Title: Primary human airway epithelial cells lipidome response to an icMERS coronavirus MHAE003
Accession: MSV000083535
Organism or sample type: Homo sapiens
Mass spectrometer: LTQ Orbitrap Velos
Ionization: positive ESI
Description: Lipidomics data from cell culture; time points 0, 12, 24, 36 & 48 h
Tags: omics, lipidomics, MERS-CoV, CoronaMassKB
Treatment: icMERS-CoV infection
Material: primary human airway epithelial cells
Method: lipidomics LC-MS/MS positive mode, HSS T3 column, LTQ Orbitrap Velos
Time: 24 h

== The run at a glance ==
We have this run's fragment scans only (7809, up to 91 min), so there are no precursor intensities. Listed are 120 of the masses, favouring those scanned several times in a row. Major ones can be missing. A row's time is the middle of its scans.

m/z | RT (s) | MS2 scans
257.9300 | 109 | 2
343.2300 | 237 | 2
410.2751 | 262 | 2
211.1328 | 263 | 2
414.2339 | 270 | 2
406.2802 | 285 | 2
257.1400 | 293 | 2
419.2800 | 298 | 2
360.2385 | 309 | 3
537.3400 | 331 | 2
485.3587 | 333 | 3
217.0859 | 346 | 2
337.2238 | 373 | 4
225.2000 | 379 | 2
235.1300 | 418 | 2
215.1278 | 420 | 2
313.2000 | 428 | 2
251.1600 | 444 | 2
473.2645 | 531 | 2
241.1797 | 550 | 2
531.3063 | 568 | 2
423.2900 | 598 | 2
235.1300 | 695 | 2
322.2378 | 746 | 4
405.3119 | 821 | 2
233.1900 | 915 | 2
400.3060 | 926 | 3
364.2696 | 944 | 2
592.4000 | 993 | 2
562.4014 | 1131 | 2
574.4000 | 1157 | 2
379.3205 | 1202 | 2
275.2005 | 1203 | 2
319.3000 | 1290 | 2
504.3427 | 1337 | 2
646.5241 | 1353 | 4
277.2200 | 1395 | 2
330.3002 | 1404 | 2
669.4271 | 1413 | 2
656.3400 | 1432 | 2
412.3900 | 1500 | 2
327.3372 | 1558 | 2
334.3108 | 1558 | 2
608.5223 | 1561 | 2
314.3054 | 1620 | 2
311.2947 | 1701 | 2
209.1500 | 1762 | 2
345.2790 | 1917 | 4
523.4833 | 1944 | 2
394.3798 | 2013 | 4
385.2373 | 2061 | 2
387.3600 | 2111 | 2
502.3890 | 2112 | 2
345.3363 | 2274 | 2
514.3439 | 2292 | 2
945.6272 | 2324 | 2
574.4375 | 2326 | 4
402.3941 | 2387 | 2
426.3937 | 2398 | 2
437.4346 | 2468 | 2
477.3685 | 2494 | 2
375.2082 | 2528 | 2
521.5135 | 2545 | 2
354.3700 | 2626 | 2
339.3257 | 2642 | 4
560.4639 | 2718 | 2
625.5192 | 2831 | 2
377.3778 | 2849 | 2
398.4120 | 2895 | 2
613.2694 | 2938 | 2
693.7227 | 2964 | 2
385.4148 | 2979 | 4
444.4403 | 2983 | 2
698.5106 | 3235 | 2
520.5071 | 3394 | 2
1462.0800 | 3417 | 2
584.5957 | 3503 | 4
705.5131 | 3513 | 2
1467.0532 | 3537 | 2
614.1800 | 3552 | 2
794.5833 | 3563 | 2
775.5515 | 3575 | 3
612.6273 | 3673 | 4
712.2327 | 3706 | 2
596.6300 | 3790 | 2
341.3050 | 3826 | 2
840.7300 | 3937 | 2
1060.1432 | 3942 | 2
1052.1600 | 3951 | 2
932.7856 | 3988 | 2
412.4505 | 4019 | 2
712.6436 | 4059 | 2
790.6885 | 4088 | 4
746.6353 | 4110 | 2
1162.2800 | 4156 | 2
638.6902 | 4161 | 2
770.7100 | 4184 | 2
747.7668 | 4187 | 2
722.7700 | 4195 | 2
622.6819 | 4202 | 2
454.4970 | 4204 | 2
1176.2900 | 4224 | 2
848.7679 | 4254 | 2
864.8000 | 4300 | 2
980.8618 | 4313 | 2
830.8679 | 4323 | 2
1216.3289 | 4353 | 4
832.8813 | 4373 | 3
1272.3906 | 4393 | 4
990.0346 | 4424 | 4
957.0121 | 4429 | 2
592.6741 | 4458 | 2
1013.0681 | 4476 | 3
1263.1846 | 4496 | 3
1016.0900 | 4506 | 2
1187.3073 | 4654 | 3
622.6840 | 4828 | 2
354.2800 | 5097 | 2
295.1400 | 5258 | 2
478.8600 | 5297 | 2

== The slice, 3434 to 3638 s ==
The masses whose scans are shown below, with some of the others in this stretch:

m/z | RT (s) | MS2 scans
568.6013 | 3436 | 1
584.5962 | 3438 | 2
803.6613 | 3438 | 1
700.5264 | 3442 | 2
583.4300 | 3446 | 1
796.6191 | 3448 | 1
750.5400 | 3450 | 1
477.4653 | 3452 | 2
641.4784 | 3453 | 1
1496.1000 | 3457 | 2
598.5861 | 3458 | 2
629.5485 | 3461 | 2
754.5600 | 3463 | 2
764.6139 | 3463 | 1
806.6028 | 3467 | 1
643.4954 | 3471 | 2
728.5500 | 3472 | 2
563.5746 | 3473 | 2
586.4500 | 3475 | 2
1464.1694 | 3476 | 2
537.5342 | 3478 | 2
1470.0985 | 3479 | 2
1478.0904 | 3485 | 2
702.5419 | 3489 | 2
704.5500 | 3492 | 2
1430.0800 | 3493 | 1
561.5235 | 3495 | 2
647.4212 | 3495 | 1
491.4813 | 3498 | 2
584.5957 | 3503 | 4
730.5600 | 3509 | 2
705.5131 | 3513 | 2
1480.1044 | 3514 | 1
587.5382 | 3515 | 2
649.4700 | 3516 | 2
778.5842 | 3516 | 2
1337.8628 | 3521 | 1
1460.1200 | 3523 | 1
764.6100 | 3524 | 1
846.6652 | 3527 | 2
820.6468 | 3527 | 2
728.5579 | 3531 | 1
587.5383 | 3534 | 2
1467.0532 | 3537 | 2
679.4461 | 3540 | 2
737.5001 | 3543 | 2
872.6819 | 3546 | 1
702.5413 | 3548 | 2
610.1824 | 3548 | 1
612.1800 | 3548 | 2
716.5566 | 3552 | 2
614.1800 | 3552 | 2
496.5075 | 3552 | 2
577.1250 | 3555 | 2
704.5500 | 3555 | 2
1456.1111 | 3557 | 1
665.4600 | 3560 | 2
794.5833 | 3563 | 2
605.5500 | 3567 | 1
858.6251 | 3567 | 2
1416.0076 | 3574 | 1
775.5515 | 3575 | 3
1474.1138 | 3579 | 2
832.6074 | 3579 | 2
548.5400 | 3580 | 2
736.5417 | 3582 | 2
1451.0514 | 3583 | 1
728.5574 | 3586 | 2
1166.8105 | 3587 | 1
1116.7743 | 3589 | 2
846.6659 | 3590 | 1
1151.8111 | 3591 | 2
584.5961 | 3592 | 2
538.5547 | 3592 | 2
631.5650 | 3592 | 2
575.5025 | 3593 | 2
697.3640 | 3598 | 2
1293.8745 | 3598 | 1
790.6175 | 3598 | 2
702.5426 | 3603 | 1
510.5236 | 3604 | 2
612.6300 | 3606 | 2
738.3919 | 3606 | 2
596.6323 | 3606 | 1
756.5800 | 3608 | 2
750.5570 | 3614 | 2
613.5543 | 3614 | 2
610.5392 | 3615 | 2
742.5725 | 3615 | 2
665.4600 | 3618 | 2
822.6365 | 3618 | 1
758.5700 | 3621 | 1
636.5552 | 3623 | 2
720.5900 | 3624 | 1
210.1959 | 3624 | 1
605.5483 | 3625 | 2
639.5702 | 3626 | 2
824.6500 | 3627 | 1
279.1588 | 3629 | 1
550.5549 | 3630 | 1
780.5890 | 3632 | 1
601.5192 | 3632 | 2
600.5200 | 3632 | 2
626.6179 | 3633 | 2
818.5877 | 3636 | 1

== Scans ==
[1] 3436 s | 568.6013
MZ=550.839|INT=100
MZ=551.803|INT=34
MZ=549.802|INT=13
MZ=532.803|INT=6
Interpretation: Tentative composition C37H78NO2+. This scan alone may not settle the call.

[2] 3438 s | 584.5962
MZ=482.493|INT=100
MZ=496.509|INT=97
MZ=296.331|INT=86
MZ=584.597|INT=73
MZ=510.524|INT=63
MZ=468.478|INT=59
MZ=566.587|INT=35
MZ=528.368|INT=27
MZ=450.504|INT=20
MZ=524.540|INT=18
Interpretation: Tentative composition C37H78NO3+.
Fragment ions: 296.331 = C20H42N+ | 450.504 = C31H64N+ (loss of C6H14O3) | 468.478 = C30H62NO2+ (loss of C7H16O) | 482.493 = C31H64NO2+ (loss of C6H14O) | 496.509 = C32H66NO2+ (loss of C5H12O) | 510.524 = C33H68NO2+ (loss of C4H10O) | 524.540 = C34H70NO2+ (loss of C3H8O) | 566.587 = C37H76NO2+ (loss of H2O) | 584.597 = precursor

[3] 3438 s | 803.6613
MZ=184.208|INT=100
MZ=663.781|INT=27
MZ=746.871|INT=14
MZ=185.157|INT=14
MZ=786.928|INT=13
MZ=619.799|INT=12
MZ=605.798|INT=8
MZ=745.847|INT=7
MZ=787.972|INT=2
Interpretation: Tentative composition C45H92N2O7P+. This scan alone may not settle the call. Much of the strong signal is not assigned to this ion.

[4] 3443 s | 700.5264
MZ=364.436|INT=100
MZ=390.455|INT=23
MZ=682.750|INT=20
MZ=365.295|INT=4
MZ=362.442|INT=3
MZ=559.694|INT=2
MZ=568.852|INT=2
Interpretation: Tentative composition C39H75NO7P+. This scan alone may not settle the call. Much of the strong signal is not assigned to this ion.

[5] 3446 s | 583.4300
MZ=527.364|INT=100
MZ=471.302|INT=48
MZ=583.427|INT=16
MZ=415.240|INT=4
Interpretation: C37H60O3P+; most likely C37H59O3P as [M+H]+. No structure assigned.
Structure candidates for C37H59O3P [M+H]+, most likely first: CCCCC(CC)COP1Oc2c(cc(C(C)(C)C)cc2C(C)(C)C)Cc2cc(C(C)(C)C)cc(C(C)(C)C)c2O1, p=0.09 | CCCCCCCCOP1Oc2c(cc(C(C)(C)C)cc2C(C)(C)C)Cc2cc(C(C)(C)C)cc(C(C)(C)C)c2O1, p=0.09 | CCCCCCCCOc1c(C(C)(C)C)cc(C(C)(C)C)c2c1Cc1cc(C(C)(C)C)cc(C(C)(C)C)c1OPO2, p=0.03 | other, p=0.79
Fragment ions: 415.240 = C25H36O3P+ (loss of C12H24) | 471.302 = C29H44O3P+ (loss of C8H16) | 527.364 = C33H52O3P+ (loss of C4H8) | 583.427 = precursor

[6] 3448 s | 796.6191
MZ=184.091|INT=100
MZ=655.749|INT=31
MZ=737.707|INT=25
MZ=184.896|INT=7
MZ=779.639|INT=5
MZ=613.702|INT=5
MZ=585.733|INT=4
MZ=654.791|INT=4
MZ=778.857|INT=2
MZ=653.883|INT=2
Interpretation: Tentative composition C46H87NO7P+. This scan alone may not settle the call. Much of the strong signal is not assigned to this ion.

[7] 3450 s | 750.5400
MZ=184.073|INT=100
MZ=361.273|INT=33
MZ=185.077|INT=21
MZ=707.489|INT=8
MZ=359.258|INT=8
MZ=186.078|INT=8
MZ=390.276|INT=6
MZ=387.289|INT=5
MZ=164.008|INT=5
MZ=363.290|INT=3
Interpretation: Composition C43H77NO7P+; not identified further. Likely class: Glycerophospholipids.
Fragment ions: 184.073 = C5H15NO4P+ | 359.258 = C23H35O3+ | 361.273 = C23H37O3+ | 387.289 = C25H39O3+ | 390.276 = C20H41NO4P+

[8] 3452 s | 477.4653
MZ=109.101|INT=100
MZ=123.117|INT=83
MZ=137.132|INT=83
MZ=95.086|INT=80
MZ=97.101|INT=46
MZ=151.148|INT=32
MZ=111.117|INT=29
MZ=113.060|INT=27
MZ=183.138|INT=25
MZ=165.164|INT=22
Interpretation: Composition C32H61O2+; not identified further.
Fragment ions: 95.086 = C7H11+ | 97.101 = C7H13+ | 109.101 = C8H13+ | 111.117 = C8H15+ | 113.060 = C6H9O2+ | 123.117 = C9H15+ | 137.132 = C10H17+ | 151.148 = C11H19+ | 165.164 = C12H21+ | 183.138 = C11H19O2+

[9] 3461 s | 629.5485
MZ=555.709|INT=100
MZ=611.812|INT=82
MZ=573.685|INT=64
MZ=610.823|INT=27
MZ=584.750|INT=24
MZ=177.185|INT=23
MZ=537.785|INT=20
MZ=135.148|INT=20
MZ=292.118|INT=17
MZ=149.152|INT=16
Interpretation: Composition C41H73O4+; not identified further. This scan alone may not settle the call.

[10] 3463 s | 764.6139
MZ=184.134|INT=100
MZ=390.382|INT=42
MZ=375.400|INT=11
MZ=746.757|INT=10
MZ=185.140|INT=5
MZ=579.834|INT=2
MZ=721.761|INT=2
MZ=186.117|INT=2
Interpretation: Tentative composition C42H87NO8P+.
Fragment ions: 184.134 = C10H18NO2+ | 375.400 = C27H51+

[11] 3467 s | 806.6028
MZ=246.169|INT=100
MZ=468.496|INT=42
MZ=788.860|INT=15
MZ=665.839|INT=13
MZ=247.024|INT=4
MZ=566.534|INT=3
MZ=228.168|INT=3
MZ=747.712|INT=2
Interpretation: Tentatively the lipid PE 42:4 (C47H86NO8P, [M+H-H2O]+). This scan alone may not settle the call.
Fragment ions: 246.169 = C12H24NO4+

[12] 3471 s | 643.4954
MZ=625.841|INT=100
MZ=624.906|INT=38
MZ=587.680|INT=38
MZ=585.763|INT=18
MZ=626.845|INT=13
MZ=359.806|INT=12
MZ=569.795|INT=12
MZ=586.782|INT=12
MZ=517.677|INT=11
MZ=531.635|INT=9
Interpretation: Tentative composition C40H67O6+. This scan alone may not settle the call.

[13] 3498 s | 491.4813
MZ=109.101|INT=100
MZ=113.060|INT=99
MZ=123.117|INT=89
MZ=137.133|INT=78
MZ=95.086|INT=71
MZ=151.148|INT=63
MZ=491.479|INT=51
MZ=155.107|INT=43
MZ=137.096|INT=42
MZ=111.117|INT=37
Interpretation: Tentative composition C33H63O2+.
Fragment ions: 95.086 = C7H11+ | 109.101 = C8H13+ | 111.117 = C8H15+ | 113.060 = C6H9O2+ | 123.117 = C9H15+ | 137.096 = C9H13O+ | 137.133 = C10H17+ | 151.148 = C11H19+ | 155.107 = C9H15O2+ | 491.479 = precursor

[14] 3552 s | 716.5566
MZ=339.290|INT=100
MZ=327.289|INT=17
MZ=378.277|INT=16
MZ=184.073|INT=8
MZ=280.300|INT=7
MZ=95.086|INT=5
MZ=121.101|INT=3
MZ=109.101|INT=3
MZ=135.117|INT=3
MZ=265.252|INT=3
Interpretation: Composition C40H79NO7P+; not identified further.
Fragment ions: 95.086 = C7H11+ | 184.073 = C5H15NO4P+ | 280.300 = C19H38N+ | 327.289 = C20H39O3+ | 339.290 = C21H39O3+

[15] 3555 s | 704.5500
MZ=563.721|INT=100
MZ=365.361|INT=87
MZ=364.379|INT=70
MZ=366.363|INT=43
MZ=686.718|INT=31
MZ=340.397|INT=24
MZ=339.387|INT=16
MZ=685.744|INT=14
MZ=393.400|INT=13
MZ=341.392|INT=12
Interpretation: Tentative composition C39H77NO7P+. What was isolated is the M+2 isotope of that ion.

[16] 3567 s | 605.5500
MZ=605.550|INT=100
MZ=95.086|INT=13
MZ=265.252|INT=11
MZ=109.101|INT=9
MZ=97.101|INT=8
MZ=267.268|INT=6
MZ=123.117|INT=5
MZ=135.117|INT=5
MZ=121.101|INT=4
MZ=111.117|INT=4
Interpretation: C39H73O4+; most likely C39H74O5 as [M+H-H2O]+. No structure assigned. Likely class: Glycerolipids.
Fragment ions: 95.086 = C7H11+ | 97.101 = C7H13+ | 109.101 = C8H13+ | 111.117 = C8H15+ | 121.101 = C9H13+ | 123.117 = C9H15+ | 135.117 = C10H15+ | 265.252 = C18H33O+ | 267.268 = C18H35O+ | 605.550 = precursor

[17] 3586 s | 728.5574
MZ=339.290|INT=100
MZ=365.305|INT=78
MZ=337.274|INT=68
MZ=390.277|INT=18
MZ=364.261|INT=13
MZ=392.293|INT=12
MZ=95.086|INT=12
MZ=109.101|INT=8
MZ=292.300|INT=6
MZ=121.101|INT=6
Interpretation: C41H79NO7P+; most likely C41H78NO7P as [M+H]+. No structure assigned. Likely class: Glycerophospholipids.
Fragment ions: 95.086 = C7H11+ | 109.101 = C8H13+ | 121.101 = C9H13+ | 292.300 = C20H38N+ | 337.274 = C21H37O3+ | 339.290 = C21H39O3+ | 364.261 = C18H39NO4P+ | 365.305 = C23H41O3+

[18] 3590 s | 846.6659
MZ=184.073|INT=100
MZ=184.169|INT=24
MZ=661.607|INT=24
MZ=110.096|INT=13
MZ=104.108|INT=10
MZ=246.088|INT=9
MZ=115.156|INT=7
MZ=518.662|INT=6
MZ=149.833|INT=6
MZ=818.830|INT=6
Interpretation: Fragments with one fitting formula: 110.096 C7H12N+, 104.108 C5H14NO+. No formula scored well. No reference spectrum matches.

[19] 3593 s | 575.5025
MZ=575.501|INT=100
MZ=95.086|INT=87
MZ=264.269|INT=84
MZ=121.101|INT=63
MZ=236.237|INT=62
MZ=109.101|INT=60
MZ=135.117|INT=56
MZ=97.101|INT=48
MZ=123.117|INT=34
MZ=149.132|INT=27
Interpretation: Composition C37H67O4+; not identified further.
Fragment ions: 95.086 = C7H11+ | 97.101 = C7H13+ | 109.101 = C8H13+ | 121.101 = C9H13+ | 123.117 = C9H15+ | 135.117 = C10H15+ | 149.132 = C11H17+ | 575.501 = precursor

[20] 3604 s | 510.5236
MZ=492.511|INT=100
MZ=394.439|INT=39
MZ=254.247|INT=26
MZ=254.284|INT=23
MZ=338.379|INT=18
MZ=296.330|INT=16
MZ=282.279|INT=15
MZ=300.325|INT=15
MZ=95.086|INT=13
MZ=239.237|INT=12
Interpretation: Composition C33H68NO2+; not identified further.
Fragment ions: 95.086 = C7H11+ | 239.237 = C16H31O+ | 254.247 = C16H32NO+ | 254.284 = C17H36N+ | 282.279 = C18H36NO+ | 296.330 = C20H42N+ | 300.325 = C19H42NO+ | 338.379 = C23H48N+ (loss of C10H20O2) | 394.439 = C27H56N+ (loss of C6H12O2) | 492.511 = C33H66NO+ (loss of H2O)

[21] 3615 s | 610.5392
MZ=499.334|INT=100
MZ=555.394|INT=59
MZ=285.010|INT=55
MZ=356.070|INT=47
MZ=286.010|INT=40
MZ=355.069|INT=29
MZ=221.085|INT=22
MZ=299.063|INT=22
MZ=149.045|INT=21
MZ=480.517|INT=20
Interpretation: No formula scored well. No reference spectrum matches.

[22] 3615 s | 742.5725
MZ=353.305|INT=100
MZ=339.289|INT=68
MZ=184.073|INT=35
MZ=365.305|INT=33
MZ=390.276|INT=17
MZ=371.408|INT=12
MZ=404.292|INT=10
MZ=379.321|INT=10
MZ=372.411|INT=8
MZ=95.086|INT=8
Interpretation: Tentative composition C42H81NO7P+.
Fragment ions: 95.086 = C7H11+ | 184.073 = C5H15NO4P+ | 339.289 = C21H39O3+ | 353.305 = C22H41O3+ | 365.305 = C23H41O3+ | 379.321 = C24H43O3+ | 390.276 = C20H41NO4P+

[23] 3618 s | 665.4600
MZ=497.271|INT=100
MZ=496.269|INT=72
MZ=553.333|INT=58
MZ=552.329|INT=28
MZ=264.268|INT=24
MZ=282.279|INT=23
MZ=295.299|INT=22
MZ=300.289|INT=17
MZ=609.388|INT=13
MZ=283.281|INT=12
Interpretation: Tentative composition C42H64O4P+. What was isolated is the M+2 isotope of that ion.

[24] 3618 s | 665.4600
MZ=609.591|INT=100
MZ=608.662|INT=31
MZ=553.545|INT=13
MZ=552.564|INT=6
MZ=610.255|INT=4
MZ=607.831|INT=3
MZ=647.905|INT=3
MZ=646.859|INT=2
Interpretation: Tentative composition C42H64O4P+. What was isolated is the M+2 isotope of that ion.

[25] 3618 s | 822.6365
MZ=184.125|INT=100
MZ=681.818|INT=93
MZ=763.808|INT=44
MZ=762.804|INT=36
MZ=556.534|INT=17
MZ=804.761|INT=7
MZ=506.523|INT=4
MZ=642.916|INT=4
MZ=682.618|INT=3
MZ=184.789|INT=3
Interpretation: Tentative composition C48H89NO7P+. This scan alone may not settle the call. Much of the strong signal is not assigned to this ion.

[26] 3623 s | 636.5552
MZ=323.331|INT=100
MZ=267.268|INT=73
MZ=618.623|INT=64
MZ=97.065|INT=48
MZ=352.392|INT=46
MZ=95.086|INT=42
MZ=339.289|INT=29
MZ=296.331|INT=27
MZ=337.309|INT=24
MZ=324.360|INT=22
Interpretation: Composition C39H74NO5+; not identified further.
Fragment ions: 95.086 = C7H11+ | 97.065 = C6H9O+ | 267.268 = C18H35O+ | 296.331 = C20H42N+ | 323.331 = C22H43O+ | 337.309 = C22H41O2+ | 339.289 = C21H39O3+ | 352.392 = C24H50N+

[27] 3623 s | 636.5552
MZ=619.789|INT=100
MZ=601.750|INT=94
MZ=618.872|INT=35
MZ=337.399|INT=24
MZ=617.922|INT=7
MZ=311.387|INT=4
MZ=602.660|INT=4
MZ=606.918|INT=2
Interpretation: Composition C39H74NO5+; not identified further. This scan alone may not settle the call. Much of the strong signal is not assigned to this ion.

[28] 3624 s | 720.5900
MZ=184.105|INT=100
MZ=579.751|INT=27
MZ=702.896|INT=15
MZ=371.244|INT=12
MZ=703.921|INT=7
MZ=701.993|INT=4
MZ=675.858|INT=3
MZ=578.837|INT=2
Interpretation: Tentative composition C40H83NO7P+. This scan alone may not settle the call. Much of the strong signal is not assigned to this ion.

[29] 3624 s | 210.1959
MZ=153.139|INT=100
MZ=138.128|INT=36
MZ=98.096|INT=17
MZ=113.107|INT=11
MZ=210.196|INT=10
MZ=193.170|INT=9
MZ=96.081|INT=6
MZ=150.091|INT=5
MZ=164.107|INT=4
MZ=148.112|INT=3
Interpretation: C12H24N3+; most likely C12H23N3 as [M+H]+. No structure assigned.
Fragment ions: 96.081 = C6H10N+ (loss of C6H14N2) | 98.096 = C6H12N+ (loss of C6H12N2) | 113.107 = C6H13N2+ (loss of C6H11N) | 138.128 = C9H16N+ (loss of C3H8N2) | 153.139 = C9H17N2+ (loss of C3H7N) | 193.170 = C12H21N2+ (loss of NH3) | 210.196 = precursor

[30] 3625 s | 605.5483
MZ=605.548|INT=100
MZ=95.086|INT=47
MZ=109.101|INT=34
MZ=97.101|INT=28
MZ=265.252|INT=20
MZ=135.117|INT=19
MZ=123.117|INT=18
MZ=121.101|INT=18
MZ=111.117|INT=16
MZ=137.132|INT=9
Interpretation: C39H73O4+; most likely C39H74O5 as [M+H-H2O]+. No structure assigned. Likely class: Glycerolipids.
Fragment ions: 95.086 = C7H11+ | 97.101 = C7H13+ | 109.101 = C8H13+ | 111.117 = C8H15+ | 121.101 = C9H13+ | 123.117 = C9H15+ | 135.117 = C10H15+ | 137.132 = C10H17+ | 265.252 = C18H33O+ | 605.548 = precursor

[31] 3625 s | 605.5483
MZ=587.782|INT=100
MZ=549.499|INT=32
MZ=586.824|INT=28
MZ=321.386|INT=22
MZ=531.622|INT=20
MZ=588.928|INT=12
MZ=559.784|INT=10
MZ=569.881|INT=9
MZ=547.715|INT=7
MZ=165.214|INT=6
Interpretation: Composition C39H73O4+; not identified further. This scan alone may not settle the call.

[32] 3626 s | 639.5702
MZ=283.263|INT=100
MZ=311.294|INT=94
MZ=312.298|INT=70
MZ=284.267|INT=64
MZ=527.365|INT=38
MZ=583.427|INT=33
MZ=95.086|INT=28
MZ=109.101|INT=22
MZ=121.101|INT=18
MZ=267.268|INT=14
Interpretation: Likely inorganic or metal-containing ion. This scan alone may not settle the call.

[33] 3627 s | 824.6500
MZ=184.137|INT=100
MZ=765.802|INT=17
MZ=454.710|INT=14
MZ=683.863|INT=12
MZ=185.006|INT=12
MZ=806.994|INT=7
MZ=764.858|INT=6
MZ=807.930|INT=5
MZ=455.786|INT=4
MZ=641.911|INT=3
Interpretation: Tentative composition C48H91NO7P+. This scan alone may not settle the call.

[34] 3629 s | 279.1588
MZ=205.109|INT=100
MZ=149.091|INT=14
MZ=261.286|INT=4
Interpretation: Composition C16H23O4+; not identified further. This scan alone may not settle the call. Much of the strong signal is not assigned to this ion.

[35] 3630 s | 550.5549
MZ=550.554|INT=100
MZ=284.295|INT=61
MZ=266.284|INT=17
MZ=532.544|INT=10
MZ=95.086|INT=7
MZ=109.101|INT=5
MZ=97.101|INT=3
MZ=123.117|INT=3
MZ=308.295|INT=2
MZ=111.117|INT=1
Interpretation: Composition C36H72NO2+; not identified further. Likely class: Sphingolipids.
Fragment ions: 95.086 = C7H11+ | 97.101 = C7H13+ | 109.101 = C8H13+ | 123.117 = C9H15+ | 266.284 = C18H36N+ | 284.295 = C18H38NO+ | 532.544 = C36H70NO+ (loss of H2O) | 550.554 = precursor

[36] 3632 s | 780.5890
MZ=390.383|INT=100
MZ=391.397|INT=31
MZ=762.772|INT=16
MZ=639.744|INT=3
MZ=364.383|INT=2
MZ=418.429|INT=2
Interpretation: Tentative composition C45H83NO7P+.

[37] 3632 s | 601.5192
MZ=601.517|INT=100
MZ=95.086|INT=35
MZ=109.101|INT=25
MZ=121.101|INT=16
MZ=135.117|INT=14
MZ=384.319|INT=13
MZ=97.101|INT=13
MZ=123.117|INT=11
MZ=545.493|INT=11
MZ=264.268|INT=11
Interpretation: C39H69O4+; most likely C39H70O5 as [M+H-H2O]+. No structure assigned.
Fragment ions: 95.086 = C7H11+ | 97.101 = C7H13+ | 109.101 = C8H13+ | 121.101 = C9H13+ | 123.117 = C9H15+ | 135.117 = C10H15+ | 545.493 = C36H65O3+ (loss of C3H4O) | 601.517 = precursor

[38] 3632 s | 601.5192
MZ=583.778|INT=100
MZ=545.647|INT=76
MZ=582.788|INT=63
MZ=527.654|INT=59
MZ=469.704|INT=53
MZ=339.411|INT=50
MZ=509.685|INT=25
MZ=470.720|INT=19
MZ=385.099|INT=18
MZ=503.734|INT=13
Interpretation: Tentative composition C39H69O4+. This scan alone may not settle the call. Much of the strong signal is not assigned to this ion.

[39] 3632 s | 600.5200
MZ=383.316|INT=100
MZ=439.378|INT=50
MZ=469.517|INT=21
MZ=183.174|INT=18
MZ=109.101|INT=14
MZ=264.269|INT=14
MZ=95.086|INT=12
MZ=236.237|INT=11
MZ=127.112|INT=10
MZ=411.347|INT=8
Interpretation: triacylglycerol; TG 32:0; C35H66O6; [M+NH4]+. Only the total of carbons and double bonds is known.
Fragment ions: 95.086 = C7H11+ | 109.101 = C8H13+ | 127.112 = C8H15O+ | 183.174 = C12H23O+ | 236.237 = C16H30N+ | 264.269 = C18H34N+ | 383.316 = C23H43O4+ | 411.347 = C25H47O4+ (loss of C10H23NO2) | 439.378 = C27H51O4+ (loss of C8H19NO2)

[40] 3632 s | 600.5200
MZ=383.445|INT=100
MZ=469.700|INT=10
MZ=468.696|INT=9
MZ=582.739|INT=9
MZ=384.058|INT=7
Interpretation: Composition C35H70NO6+; not identified further. This scan alone may not settle the call.

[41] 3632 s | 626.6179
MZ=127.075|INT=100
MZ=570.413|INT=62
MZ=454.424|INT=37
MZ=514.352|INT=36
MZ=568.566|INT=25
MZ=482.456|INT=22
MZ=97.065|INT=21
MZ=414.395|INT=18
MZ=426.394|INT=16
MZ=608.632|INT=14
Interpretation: No formula scored well. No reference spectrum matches.

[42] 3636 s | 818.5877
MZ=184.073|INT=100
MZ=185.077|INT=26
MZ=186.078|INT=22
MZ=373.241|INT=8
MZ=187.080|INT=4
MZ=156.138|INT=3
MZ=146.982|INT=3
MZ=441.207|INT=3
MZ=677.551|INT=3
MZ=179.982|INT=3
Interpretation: Tentatively the lipid PC 36:2;O2 (C44H84NO10P, [M+H]+). The call may need more than this one scan.
Fragment ions: 184.073 = C5H15NO4P+

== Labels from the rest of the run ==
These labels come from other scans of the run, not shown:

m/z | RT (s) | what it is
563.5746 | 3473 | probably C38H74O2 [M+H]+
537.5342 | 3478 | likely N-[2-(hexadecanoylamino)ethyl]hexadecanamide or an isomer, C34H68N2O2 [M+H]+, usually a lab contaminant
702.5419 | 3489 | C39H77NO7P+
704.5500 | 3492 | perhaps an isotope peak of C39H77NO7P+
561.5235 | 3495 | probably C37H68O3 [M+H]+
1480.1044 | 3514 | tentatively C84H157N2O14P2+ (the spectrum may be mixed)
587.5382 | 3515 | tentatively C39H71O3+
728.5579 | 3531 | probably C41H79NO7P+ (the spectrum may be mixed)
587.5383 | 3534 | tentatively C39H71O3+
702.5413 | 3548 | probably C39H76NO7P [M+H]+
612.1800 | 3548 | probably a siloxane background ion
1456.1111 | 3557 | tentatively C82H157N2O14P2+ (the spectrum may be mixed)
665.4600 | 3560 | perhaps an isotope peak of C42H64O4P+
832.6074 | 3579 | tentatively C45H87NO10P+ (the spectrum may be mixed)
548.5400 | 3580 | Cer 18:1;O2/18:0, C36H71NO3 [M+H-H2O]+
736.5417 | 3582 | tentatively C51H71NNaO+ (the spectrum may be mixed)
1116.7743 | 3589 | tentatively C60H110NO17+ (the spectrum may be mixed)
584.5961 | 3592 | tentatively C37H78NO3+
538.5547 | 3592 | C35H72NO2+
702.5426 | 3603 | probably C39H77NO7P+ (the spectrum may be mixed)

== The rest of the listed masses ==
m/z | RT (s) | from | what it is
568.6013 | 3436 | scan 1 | tentatively C37H78NO2+
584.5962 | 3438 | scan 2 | tentatively C37H78NO3+
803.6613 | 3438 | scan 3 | tentatively C45H92N2O7P+ (the spectrum may be mixed)
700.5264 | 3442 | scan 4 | tentatively C39H75NO7P+ (the spectrum may be mixed)
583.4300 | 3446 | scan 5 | probably C37H59O3P [M+H]+
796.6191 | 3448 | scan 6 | tentatively C46H87NO7P+ (the spectrum may be mixed)
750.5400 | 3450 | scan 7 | C43H77NO7P+
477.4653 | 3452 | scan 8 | C32H61O2+
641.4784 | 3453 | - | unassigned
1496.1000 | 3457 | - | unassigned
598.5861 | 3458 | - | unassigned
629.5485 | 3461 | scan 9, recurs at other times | probably C41H73O4+ (perhaps background, or a peak's tail)
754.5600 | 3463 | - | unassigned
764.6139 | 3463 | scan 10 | tentatively C42H87NO8P+
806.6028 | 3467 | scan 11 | tentatively PE 42:4, C47H86NO8P [M+H-H2O]+
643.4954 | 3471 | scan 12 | tentatively C40H67O6+
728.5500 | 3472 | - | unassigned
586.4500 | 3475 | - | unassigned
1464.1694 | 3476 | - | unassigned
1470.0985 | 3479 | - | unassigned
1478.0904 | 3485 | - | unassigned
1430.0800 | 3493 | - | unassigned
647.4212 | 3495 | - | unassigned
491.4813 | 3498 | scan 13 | tentatively C33H63O2+
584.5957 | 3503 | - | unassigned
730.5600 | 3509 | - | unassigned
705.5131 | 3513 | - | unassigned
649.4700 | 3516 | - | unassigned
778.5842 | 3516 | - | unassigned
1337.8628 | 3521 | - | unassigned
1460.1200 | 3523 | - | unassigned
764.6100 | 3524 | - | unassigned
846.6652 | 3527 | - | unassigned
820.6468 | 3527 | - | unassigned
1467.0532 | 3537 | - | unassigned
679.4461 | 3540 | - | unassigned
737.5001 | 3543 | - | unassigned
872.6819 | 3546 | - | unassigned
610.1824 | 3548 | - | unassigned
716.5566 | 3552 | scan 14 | C40H79NO7P+
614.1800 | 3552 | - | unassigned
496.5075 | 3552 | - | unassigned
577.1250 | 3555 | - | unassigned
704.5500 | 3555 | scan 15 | perhaps an isotope peak of C39H77NO7P+
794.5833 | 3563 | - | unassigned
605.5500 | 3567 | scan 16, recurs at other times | probably C39H74O5 [M+H-H2O]+ (perhaps background, or a peak's tail)
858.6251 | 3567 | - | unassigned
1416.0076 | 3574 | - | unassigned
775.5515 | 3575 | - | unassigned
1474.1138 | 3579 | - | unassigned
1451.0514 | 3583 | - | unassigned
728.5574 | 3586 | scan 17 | probably C41H78NO7P [M+H]+
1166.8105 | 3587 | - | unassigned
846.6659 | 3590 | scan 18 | unassigned
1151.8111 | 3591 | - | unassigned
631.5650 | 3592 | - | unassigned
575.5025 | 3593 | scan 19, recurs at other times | C37H67O4+ (perhaps background, or a peak's tail)
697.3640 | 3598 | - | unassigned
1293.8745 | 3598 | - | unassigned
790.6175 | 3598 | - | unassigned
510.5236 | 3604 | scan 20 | C33H68NO2+
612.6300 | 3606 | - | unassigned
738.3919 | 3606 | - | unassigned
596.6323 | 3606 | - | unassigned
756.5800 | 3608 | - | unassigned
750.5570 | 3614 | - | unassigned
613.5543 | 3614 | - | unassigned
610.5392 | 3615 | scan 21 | unassigned
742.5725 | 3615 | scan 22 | tentatively C42H81NO7P+
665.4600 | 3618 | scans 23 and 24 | perhaps an isotope peak of C42H64O4P+
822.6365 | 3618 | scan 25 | tentatively C48H89NO7P+ (the spectrum may be mixed)
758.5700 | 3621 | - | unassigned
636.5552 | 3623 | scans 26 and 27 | C39H74NO5+
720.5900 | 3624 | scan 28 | tentatively C40H83NO7P+ (the spectrum may be mixed)
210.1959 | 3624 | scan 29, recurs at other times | probably C12H23N3 [M+H]+ (perhaps background, or a peak's tail)
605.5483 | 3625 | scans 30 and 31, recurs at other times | probably C39H74O5 [M+H-H2O]+ (perhaps background, or a peak's tail)
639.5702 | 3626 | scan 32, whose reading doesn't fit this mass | unassigned
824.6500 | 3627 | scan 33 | tentatively C48H91NO7P+
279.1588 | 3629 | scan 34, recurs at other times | probably C16H23O4+ (the spectrum may be mixed) (perhaps background, or a peak's tail)
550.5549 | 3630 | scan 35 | C36H72NO2+
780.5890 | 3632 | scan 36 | tentatively C45H83NO7P+
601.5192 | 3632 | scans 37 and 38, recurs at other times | probably C39H70O5 [M+H-H2O]+ (perhaps background, or a peak's tail)
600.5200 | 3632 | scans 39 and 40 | TG 32:0, C35H66O6 [M+NH4]+
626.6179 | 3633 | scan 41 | unassigned
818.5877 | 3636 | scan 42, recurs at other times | tentatively PC 36:2;O2, C44H84NO10P [M+H]+ (perhaps background, or a peak's tail)